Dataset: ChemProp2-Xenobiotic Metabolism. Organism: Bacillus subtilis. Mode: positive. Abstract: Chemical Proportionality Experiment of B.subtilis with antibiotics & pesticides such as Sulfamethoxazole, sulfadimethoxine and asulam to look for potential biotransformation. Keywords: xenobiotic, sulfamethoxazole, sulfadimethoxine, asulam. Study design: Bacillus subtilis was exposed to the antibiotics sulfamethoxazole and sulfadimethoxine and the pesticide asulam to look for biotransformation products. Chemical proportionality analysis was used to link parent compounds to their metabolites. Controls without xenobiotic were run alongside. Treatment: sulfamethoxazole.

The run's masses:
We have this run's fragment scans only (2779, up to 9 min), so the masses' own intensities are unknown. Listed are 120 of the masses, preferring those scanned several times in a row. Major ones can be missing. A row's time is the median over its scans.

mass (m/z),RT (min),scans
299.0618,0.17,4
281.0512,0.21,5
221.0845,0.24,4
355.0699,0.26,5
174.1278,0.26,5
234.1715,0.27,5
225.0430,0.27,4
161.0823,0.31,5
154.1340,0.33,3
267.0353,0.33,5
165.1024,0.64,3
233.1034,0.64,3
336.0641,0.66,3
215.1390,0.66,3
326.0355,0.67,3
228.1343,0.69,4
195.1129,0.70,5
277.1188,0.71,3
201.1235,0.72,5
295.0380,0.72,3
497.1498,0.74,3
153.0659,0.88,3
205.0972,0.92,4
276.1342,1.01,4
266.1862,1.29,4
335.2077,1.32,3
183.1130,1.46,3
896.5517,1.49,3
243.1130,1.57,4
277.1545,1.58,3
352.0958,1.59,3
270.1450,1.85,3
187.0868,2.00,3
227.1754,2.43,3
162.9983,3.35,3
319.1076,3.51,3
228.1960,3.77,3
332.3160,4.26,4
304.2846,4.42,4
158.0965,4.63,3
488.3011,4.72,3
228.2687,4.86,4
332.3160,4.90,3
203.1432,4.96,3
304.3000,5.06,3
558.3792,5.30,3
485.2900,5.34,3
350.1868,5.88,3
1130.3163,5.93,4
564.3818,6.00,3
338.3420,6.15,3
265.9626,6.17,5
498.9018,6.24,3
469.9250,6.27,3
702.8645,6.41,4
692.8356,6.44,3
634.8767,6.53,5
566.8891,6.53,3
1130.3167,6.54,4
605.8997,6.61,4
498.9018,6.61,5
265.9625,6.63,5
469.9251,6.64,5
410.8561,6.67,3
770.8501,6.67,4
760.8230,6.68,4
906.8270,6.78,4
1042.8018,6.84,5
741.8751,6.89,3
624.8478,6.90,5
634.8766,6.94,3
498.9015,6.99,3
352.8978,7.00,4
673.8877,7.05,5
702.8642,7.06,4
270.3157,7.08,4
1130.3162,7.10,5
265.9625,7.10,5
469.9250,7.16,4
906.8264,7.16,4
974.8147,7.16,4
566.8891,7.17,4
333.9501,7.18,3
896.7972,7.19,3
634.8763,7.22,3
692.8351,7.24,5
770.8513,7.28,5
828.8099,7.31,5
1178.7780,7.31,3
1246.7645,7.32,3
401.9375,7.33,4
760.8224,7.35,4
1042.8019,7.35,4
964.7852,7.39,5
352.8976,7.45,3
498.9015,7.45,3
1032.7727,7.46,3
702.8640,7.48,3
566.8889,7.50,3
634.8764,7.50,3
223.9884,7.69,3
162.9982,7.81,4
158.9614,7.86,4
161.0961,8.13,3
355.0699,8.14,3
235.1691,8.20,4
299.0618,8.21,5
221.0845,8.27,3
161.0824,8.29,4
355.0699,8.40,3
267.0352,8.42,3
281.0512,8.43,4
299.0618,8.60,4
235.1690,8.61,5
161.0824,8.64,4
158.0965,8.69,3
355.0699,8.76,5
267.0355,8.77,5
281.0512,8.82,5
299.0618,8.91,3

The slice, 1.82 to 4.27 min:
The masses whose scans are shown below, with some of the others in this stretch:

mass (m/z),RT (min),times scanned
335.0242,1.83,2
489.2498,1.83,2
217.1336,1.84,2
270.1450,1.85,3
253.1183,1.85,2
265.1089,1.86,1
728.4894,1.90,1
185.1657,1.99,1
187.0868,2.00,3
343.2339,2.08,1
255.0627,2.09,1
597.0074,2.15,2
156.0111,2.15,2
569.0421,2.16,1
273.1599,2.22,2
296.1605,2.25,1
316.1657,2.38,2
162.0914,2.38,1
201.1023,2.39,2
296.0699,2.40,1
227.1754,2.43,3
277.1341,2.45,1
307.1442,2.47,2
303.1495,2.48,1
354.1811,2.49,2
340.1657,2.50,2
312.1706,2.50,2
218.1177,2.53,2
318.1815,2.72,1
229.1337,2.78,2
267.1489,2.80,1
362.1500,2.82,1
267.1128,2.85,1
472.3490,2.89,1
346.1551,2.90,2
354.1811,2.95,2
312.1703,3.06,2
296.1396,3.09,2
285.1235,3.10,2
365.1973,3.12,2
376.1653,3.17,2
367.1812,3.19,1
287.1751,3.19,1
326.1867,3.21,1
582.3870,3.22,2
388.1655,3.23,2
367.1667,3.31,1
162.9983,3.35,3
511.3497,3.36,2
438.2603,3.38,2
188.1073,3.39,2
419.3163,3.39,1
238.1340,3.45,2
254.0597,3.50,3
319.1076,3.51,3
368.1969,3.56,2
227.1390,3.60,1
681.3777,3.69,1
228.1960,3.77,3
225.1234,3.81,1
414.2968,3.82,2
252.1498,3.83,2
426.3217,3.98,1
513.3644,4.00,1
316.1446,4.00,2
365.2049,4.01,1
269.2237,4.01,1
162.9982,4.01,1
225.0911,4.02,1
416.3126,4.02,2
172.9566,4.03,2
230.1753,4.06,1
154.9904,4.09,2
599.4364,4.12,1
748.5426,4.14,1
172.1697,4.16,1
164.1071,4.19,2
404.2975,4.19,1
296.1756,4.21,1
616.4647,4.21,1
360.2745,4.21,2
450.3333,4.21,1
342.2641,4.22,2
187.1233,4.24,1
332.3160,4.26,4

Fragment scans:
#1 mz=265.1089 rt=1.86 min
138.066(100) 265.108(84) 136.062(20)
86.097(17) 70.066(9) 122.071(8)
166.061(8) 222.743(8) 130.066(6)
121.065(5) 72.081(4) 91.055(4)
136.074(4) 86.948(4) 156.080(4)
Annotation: Formula candidates: C15H13N4O+ 0.26.

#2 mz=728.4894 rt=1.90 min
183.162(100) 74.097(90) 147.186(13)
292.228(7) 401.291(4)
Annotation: Fragments with one fitting formula: 74.097 C4H12N+. Formula candidates: C46H66NO6+ 0.42.

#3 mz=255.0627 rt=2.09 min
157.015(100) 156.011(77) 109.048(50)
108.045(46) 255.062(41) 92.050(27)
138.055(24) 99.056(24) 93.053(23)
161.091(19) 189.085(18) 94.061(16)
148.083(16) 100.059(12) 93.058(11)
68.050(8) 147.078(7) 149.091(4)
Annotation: C10H12N3O3S+; most likely C10H11N3O3S as [M+H]+. No structure assigned. The selected precursor is its M+1 isotope peak.

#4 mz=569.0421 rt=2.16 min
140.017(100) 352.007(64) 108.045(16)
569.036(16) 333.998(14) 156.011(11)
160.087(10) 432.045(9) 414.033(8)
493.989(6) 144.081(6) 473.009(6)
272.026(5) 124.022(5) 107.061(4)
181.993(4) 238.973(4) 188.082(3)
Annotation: Fragments with one fitting formula: 160.087 C9H10N3+, 144.081 C10H10N+, 108.045 C6H6NO+.

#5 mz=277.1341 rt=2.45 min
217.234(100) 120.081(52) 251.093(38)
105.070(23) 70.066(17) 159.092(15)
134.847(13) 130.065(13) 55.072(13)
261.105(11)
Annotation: Ion formula C18H17N2O+; adduct and structure open. A better scan would help confirm this. Some main peaks are unassigned, so the spectrum may be mixed.

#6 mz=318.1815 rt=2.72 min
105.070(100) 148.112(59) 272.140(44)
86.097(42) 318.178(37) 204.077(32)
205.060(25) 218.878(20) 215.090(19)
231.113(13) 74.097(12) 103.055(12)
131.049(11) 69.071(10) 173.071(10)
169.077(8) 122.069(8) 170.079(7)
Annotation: Mass differences fit C2H6O to 272.140. Formula candidates: C17H24N3O3+ 0.70. The first would be C17H23N3O3 as [M+H]+. Assuming C17H24N3O3+: peaks explained: 272.140 C15H18N3O2+, 231.113 C13H15N2O2+, 205.060 C10H9N2O3+, 204.077 C10H10N3O2+, 173.071 C10H9N2O+, 169.077 C11H9N2+, 148.112 C10H14N+, 131.049 C9H7O+, 105.070 C8H9+, 103.055 C8H7+, 86.097 C5H12N+, 74.097 C4H12N+, 69.071 C5H9+.

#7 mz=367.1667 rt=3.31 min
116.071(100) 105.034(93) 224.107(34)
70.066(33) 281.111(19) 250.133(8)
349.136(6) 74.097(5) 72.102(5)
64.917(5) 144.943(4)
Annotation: Ion formula probably C21H23N2O4+.
Peaks:
224.107 = C15H14NO+
116.071 = C5H10NO2+
105.034 = C7H5O+
74.097 = C4H12N+
70.066 = C4H8N+
Candidates for C21H22N2O4 [M+H]+, with the chance of each:
O=C(NC(Cc1ccccc1)C(=O)N1CCCC1C(=O)O)c1ccccc1 (12%)
NC(Cc1ccc(C(=O)c2ccccc2)cc1)C(=O)N1CCCC1C(=O)O (in silico) (3%)
other (85%)

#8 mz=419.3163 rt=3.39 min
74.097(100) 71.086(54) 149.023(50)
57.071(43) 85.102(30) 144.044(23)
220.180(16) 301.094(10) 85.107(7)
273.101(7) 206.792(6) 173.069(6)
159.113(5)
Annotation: C26H43O4+; most likely C26H42O4 as [M+H]+. No structure assigned. Class: Benzene and substituted derivatives.
Peaks:
149.023 = C8H5O3+
85.102 = C6H13+
71.086 = C5H11+
57.071 = C4H9+

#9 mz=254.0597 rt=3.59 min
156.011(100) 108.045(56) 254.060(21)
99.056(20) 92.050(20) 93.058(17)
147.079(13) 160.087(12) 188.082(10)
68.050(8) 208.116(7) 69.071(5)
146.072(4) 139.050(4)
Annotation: C10H12N3O3S+; most likely C10H11N3O3S as [M+H]+. No structure assigned.
Peaks:
254.060 = C10H12N3O3S+ precursor
188.082 = C10H10N3O+ (H2O2S lost)
160.087 = C9H10N3+ (CH2O3S lost)
156.011 = C6H6NO2S+ (C4H6N2O lost)
147.079 = C8H9N3+•
146.072 = C8H8N3+
139.050 = C6H7N2O2+
108.045 = C6H6NO+
99.056 = C4H7N2O+
93.058 = C6H7N+•
92.050 = C6H6N+
69.071 = C5H9+
68.050 = C4H6N+

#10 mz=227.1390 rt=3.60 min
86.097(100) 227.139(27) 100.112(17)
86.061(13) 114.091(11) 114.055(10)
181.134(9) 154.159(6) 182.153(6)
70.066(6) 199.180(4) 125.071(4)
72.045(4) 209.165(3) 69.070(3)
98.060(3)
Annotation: C11H19N2O3+; most likely C11H18N2O3 as [M+H]+. No structure assigned.
Peaks:
227.139 = C11H19N2O3+ precursor
181.134 = C10H17N2O+ (CH2O2 lost)
114.091 = C6H12NO+
114.055 = C5H8NO2+
100.112 = C6H14N+
86.097 = C5H12N+
86.061 = C4H8NO+
70.066 = C4H8N+
Candidates for C11H18N2O3 [M+H]+, with the chance of each:
cyclo(L-Leu-L-4-Hyp), CC(C)CC1NC(=O)C2CC(O)CN2C1=O (15%)
CC(C)CC1NC(=O)C2C(O)CCN2C1=O (11%)
CCC(C)C1NC(=O)C2CC(O)CN2C1=O (6%)
CCC(C)C1NC(=O)C2C(O)CCN2C1=O (4%)
CC(C)CC1N=C(O)C2CCC(O)N2C1=O (3%)
other (61%)

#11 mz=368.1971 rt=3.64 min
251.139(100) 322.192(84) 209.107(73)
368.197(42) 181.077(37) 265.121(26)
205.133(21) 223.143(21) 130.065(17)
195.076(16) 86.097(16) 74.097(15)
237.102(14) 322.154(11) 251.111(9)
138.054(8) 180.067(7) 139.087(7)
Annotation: Ion formula C21H26N3O3+; adduct and structure open. Class: Carboxylic acids and derivatives.
Peaks:
368.197 = C21H26N3O3+ precursor
322.192 = C20H24N3O+ (CH2O2 lost)
265.121 = C16H15N3O+•
251.139 = C13H19N2O3+
209.107 = C14H13N2+
205.133 = C12H17N2O+
195.076 = C9H11N2O3+
181.077 = C12H9N2+
139.087 = C7H11N2O+
138.054 = C7H8NO2+
130.065 = C9H8N+
86.097 = C5H12N+
74.097 = C4H12N+

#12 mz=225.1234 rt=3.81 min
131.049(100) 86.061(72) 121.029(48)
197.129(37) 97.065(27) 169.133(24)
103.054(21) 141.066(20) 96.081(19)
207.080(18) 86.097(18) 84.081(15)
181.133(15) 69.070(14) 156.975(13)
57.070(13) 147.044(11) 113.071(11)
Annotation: Ion formula probably C11H17N2O3+.
Peaks:
197.129 = C10H17N2O2+ (CO lost)
181.133 = C10H17N2O+ (CO2 lost)
169.133 = C9H17N2O+ (C2O2 lost)
147.044 = C9H7O2+
141.066 = C6H9N2O2+ (C5H8O lost)
131.049 = C9H7O+
121.029 = C7H5O2+
113.071 = C5H9N2O+
103.054 = C8H7+
97.065 = C6H9O+
96.081 = C6H10N+
86.097 = C5H12N+
86.061 = C4H8NO+
84.081 = C5H10N+
69.070 = C5H9+
57.070 = C4H9+

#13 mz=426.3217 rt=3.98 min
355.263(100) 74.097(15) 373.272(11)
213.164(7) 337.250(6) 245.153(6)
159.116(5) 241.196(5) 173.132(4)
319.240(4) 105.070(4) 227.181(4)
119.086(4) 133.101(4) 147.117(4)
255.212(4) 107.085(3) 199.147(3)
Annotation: [M+NH4]+ of C24H40O5; best candidate, uncertain: cholic acid, CC(CCC(=O)O)C1CCC2C3C(O)CC4CC(O)CCC4(C)C3CC(O)C12C. Class: Steroids and steroid derivatives.
Peaks:
355.263 = C24H35O2+
213.164 = C16H21+
173.132 = C13H17+
105.070 = C8H9+
Candidates for C24H40O5 [M+NH4]+, with the chance of each:
cholic acid, CC(CCC(=O)O)C1CCC2C3C(O)CC4CC(O)CCC4(C)C3CC(O)C12C (61%)
avicholic acid, CC(CCC(=O)O)C1C(O)CC2C3C(O)CC4CC(O)CCC4(C)C3CCC21C (4%)
other (35%)

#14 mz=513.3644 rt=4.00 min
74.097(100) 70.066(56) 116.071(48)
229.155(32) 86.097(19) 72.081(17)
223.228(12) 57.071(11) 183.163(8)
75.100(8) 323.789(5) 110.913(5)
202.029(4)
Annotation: Fragments with one fitting formula: 116.071 C5H10NO2+, 86.097 C5H12N+, 72.081 C4H10N+.

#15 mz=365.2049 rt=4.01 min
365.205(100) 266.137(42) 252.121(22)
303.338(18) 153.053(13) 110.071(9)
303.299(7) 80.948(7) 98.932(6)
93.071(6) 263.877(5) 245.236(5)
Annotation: C17H30N2NaO5+; most likely C17H30N2O5 as [M+Na]+. No structure assigned. A better scan would help confirm this.
Peaks:
365.205 = C17H30N2NaO5+ precursor
266.137 = C12H21NNaO4+ (C5H9NO lost)
252.121 = C11H19NNaO4+
153.053 = C6H10NaO3+
93.071 = C7H9+

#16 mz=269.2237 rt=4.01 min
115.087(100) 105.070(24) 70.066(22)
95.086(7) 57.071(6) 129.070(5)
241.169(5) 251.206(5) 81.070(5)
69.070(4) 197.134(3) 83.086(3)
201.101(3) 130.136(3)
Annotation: Ion formula probably C15H29N2O2+.
Peaks:
129.070 = C10H9+
115.087 = C5H11N2O+
105.070 = C8H9+
95.086 = C7H11+
81.070 = C6H9+
70.066 = C4H8N+
69.070 = C5H9+
57.071 = C4H9+

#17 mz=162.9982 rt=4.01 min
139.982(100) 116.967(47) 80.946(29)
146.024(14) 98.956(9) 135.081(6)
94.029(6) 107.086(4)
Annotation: Reads as inorganic or metal-containing ion.

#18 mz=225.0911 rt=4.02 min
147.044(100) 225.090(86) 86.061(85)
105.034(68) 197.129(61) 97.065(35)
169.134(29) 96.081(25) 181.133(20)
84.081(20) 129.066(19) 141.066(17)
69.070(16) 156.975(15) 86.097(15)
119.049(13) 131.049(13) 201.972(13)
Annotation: Mass differences fit C6H6 to 147.044. Fragments with one fitting formula: 131.049 C9H7O+, 119.049 C8H7O+, 96.081 C6H10N+, 86.097 C5H12N+, 86.061 C4H8NO+, 84.081 C5H10N+, 69.070 C5H9+.

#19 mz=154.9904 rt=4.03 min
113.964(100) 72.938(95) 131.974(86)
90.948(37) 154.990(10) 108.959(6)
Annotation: Reads as inorganic or metal-containing ion.

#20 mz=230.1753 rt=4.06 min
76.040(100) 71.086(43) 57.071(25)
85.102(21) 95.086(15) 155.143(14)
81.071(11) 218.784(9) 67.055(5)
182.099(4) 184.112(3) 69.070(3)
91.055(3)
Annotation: [M+H]+ of C12H23NO3; a weak lead is Gly-C10:0, CCCCCCCCCC(=O)NCC(=O)O or something close to it. Class: Carboxylic acids and derivatives.
Peaks:
155.143 = C10H19O+ (C2H5NO2 lost)
95.086 = C7H11+
85.102 = C6H13+
81.071 = C6H9+
76.040 = C2H6NO2+
71.086 = C5H11+
67.055 = C5H7+
57.071 = C4H9+
Candidates for C12H23NO3 [M+H]+, with the chance of each:
Gly-C10:0, CCCCCCCCCC(=O)NCC(=O)O (45%)
other (55%)

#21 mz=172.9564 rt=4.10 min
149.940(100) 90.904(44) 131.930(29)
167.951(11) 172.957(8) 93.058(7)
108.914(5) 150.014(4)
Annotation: Reads as inorganic or metal-containing ion.

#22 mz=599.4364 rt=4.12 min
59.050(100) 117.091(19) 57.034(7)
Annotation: Likely PPG (10), CC(O)COC(C)COC(C)COC(C)COC(C)COC(C)COC(C)COC(C)COC(C)COC(C)CO or a close isomer (C30H62O11, [M+H]+).
Peaks:
117.091 = C6H13O2+
59.050 = C3H7O+
57.034 = C3H5O+
Candidates for C30H62O11 [M+H]+, with the chance of each:
PPG (10), CC(O)COC(C)COC(C)COC(C)COC(C)COC(C)COC(C)COC(C)COC(C)COC(C)CO (45%)
CC(O)COC(C)COC(C)COC(C)COC(C)COCC(C)OCC(C)OCC(C)OCC(C)OCC(C)O (11%)
other (44%)

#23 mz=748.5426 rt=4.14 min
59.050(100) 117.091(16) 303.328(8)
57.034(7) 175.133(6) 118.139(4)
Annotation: C36H78NO14+; most likely C36H74O14 as [M+NH4]+. No structure assigned.
Peaks:
175.133 = C9H19O3+
117.091 = C6H13O2+
59.050 = C3H7O+
57.034 = C3H5O+

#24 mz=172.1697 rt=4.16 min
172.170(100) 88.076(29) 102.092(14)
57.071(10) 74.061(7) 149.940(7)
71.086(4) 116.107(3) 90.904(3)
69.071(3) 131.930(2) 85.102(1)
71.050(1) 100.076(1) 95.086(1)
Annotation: [M+H]+ of C10H21NO, probably Decanamide, CCCCCCCCCC(N)=O.
Peaks:
172.170 = C10H22NO+ precursor
116.107 = C6H14NO+ (C4H8 lost)
102.092 = C5H12NO+ (C5H10 lost)
100.076 = C5H10NO+ (C5H12 lost)
88.076 = C4H10NO+ (C6H12 lost)
85.102 = C6H13+ (C4H9NO lost)
74.061 = C3H8NO+ (C7H14 lost)
71.086 = C5H11+
71.050 = C4H7O+
69.071 = C5H9+
57.071 = C4H9+
Candidates for C10H21NO [M+H]+, with the chance of each:
Decanamide, CCCCCCCCCC(N)=O (73%)
other (27%)

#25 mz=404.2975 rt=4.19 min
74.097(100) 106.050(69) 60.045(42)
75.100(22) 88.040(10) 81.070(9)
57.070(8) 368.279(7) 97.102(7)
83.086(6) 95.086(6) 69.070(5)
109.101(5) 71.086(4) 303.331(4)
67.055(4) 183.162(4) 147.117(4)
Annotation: Fragments with one fitting formula: 106.050 C3H8NO3+, 97.102 C7H13+, 95.086 C7H11+, 88.040 C3H6NO2+, 83.086 C6H11+, 81.070 C6H9+, 69.070 C5H9+.

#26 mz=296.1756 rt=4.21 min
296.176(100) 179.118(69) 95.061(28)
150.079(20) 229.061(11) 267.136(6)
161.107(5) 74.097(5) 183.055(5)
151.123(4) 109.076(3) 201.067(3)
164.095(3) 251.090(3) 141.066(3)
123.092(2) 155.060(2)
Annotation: C18H22N3O+; most likely C18H21N3O as [M+H]+. No structure assigned.
Peaks:
296.176 = C18H22N3O+ precursor
183.055 = C11H7N2O+
179.118 = C10H15N2O+
161.107 = C10H13N2+
151.123 = C9H15N2+
150.079 = C8H10N2O+•
109.076 = C6H9N2+
95.061 = C5H7N2+
74.097 = C4H12N+
Candidates for C18H21N3O [M+H]+, with the chance of each:
CCC(C)c1nc(C)c(Cc2c[nH]c3ccccc23)[nH]c1=O (in silico) (13%)
other (87%)

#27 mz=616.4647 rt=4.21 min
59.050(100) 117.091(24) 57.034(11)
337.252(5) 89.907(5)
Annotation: [M+NH4]+ of C30H62O11, probably PPG (10), CC(O)COC(C)COC(C)COC(C)COC(C)COC(C)COC(C)COC(C)COC(C)COC(C)CO. Class: Organooxygen compounds.
Peaks:
117.091 = C6H13O2+
59.050 = C3H7O+
57.034 = C3H5O+
Candidates for C30H62O11 [M+NH4]+, with the chance of each:
PPG (10), CC(O)COC(C)COC(C)COC(C)COC(C)COC(C)COC(C)COC(C)COC(C)COC(C)CO (80%)
CC(O)COC(C)COC(C)COC(C)COC(C)COCC(C)OCC(C)OCC(C)OCC(C)OCC(C)O (6%)
other (14%)

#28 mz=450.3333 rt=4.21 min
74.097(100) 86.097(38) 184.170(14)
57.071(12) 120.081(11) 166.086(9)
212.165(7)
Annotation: Formula candidates: C25H44N3O4+ 0.72; C23H49NO5P+ 0.09. The first would be C25H43N3O4 as [M+H]+. Assuming C25H44N3O4+: fragment formulas: 212.165 C12H22NO2+, 184.170 C11H22NO+, 166.086 C9H12NO2+, 120.081 C8H10N+, 86.097 C5H12N+, 74.097 C4H12N+, 57.071 C4H9+.

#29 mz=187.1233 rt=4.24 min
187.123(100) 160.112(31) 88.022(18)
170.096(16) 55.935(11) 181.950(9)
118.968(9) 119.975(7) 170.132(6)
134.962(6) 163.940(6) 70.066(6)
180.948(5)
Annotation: Ion formula probably C12H15N2+.

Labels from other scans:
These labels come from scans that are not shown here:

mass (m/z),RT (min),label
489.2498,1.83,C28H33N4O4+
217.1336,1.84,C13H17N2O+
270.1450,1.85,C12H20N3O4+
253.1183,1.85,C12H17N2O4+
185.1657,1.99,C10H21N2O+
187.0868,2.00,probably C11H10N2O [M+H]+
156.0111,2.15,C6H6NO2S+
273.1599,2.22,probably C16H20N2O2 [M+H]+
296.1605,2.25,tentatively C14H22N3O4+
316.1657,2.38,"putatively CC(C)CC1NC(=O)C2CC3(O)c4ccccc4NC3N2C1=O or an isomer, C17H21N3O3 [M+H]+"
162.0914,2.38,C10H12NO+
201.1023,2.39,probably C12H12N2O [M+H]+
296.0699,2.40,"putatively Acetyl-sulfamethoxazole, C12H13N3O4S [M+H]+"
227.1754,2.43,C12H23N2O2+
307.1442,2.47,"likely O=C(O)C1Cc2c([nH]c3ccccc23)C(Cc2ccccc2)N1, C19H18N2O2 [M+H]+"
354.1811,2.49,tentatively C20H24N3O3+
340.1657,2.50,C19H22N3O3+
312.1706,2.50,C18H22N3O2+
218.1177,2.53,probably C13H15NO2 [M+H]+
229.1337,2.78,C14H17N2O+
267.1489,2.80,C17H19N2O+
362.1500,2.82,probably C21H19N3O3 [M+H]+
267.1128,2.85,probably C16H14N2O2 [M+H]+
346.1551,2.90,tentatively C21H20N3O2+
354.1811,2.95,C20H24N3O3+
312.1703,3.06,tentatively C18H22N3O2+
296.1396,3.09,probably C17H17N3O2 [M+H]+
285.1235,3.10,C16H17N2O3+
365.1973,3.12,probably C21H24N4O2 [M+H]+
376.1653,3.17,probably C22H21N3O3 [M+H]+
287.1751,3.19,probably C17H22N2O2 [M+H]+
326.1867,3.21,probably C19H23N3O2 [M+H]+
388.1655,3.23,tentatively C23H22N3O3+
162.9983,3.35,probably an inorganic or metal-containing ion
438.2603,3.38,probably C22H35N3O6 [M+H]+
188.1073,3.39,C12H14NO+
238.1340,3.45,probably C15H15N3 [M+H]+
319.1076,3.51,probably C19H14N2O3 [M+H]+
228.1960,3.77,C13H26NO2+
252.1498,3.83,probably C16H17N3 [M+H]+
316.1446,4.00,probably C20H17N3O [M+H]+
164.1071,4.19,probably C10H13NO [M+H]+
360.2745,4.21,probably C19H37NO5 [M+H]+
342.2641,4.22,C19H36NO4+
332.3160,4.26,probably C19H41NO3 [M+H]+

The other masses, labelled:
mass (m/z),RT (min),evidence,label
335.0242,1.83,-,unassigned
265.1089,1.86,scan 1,unassigned
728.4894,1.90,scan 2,unassigned
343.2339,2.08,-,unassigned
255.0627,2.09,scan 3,perhaps an isotope peak of C10H12N3O3S+
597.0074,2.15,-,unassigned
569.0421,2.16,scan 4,unassigned
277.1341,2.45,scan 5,probably C18H17N2O+ (the spectrum may be mixed)
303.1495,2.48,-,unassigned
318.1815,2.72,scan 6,unassigned
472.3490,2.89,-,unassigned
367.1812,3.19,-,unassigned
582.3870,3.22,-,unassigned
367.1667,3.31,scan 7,tentatively C21H23N2O4+
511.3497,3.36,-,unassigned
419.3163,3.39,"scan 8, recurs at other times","probably C26H42O4 [M+H]+ (perhaps background, or a peak's tail)"
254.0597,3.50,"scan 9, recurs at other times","probably C10H11N3O3S [M+H]+ (perhaps background, or a peak's tail)"
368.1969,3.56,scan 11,C21H26N3O3+
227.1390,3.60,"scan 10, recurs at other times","probably C11H18N2O3 [M+H]+ (perhaps background, or a peak's tail)"
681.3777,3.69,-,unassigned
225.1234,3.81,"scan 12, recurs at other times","tentatively C11H17N2O3+ (perhaps background, or a peak's tail)"
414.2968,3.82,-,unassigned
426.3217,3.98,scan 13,"tentatively cholic acid, C24H40O5 [M+NH4]+"
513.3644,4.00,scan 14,unassigned
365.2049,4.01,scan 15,probably C17H30N2O5 [M+Na]+
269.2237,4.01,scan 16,tentatively C15H29N2O2+
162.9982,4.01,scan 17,probably an inorganic or metal-containing ion
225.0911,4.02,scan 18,unassigned
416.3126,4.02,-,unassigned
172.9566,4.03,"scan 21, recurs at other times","probably an inorganic or metal-containing ion (perhaps background, or a peak's tail)"
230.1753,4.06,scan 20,"tentatively Gly-C10:0 or an isomer, C12H23NO3 [M+H]+"
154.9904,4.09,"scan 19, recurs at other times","probably an inorganic or metal-containing ion (perhaps background, or a peak's tail)"
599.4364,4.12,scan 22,"likely PPG (10) or an isomer, C30H62O11 [M+H]+, usually a lab contaminant"
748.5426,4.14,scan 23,probably C36H74O14 [M+NH4]+
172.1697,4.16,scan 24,"likely Decanamide, C10H21NO [M+H]+"
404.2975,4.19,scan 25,unassigned
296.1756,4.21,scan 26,probably C18H21N3O [M+H]+
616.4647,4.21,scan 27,"likely PPG (10), C30H62O11 [M+NH4]+, usually a lab contaminant"
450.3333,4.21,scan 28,unassigned
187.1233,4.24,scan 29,tentatively C12H15N2+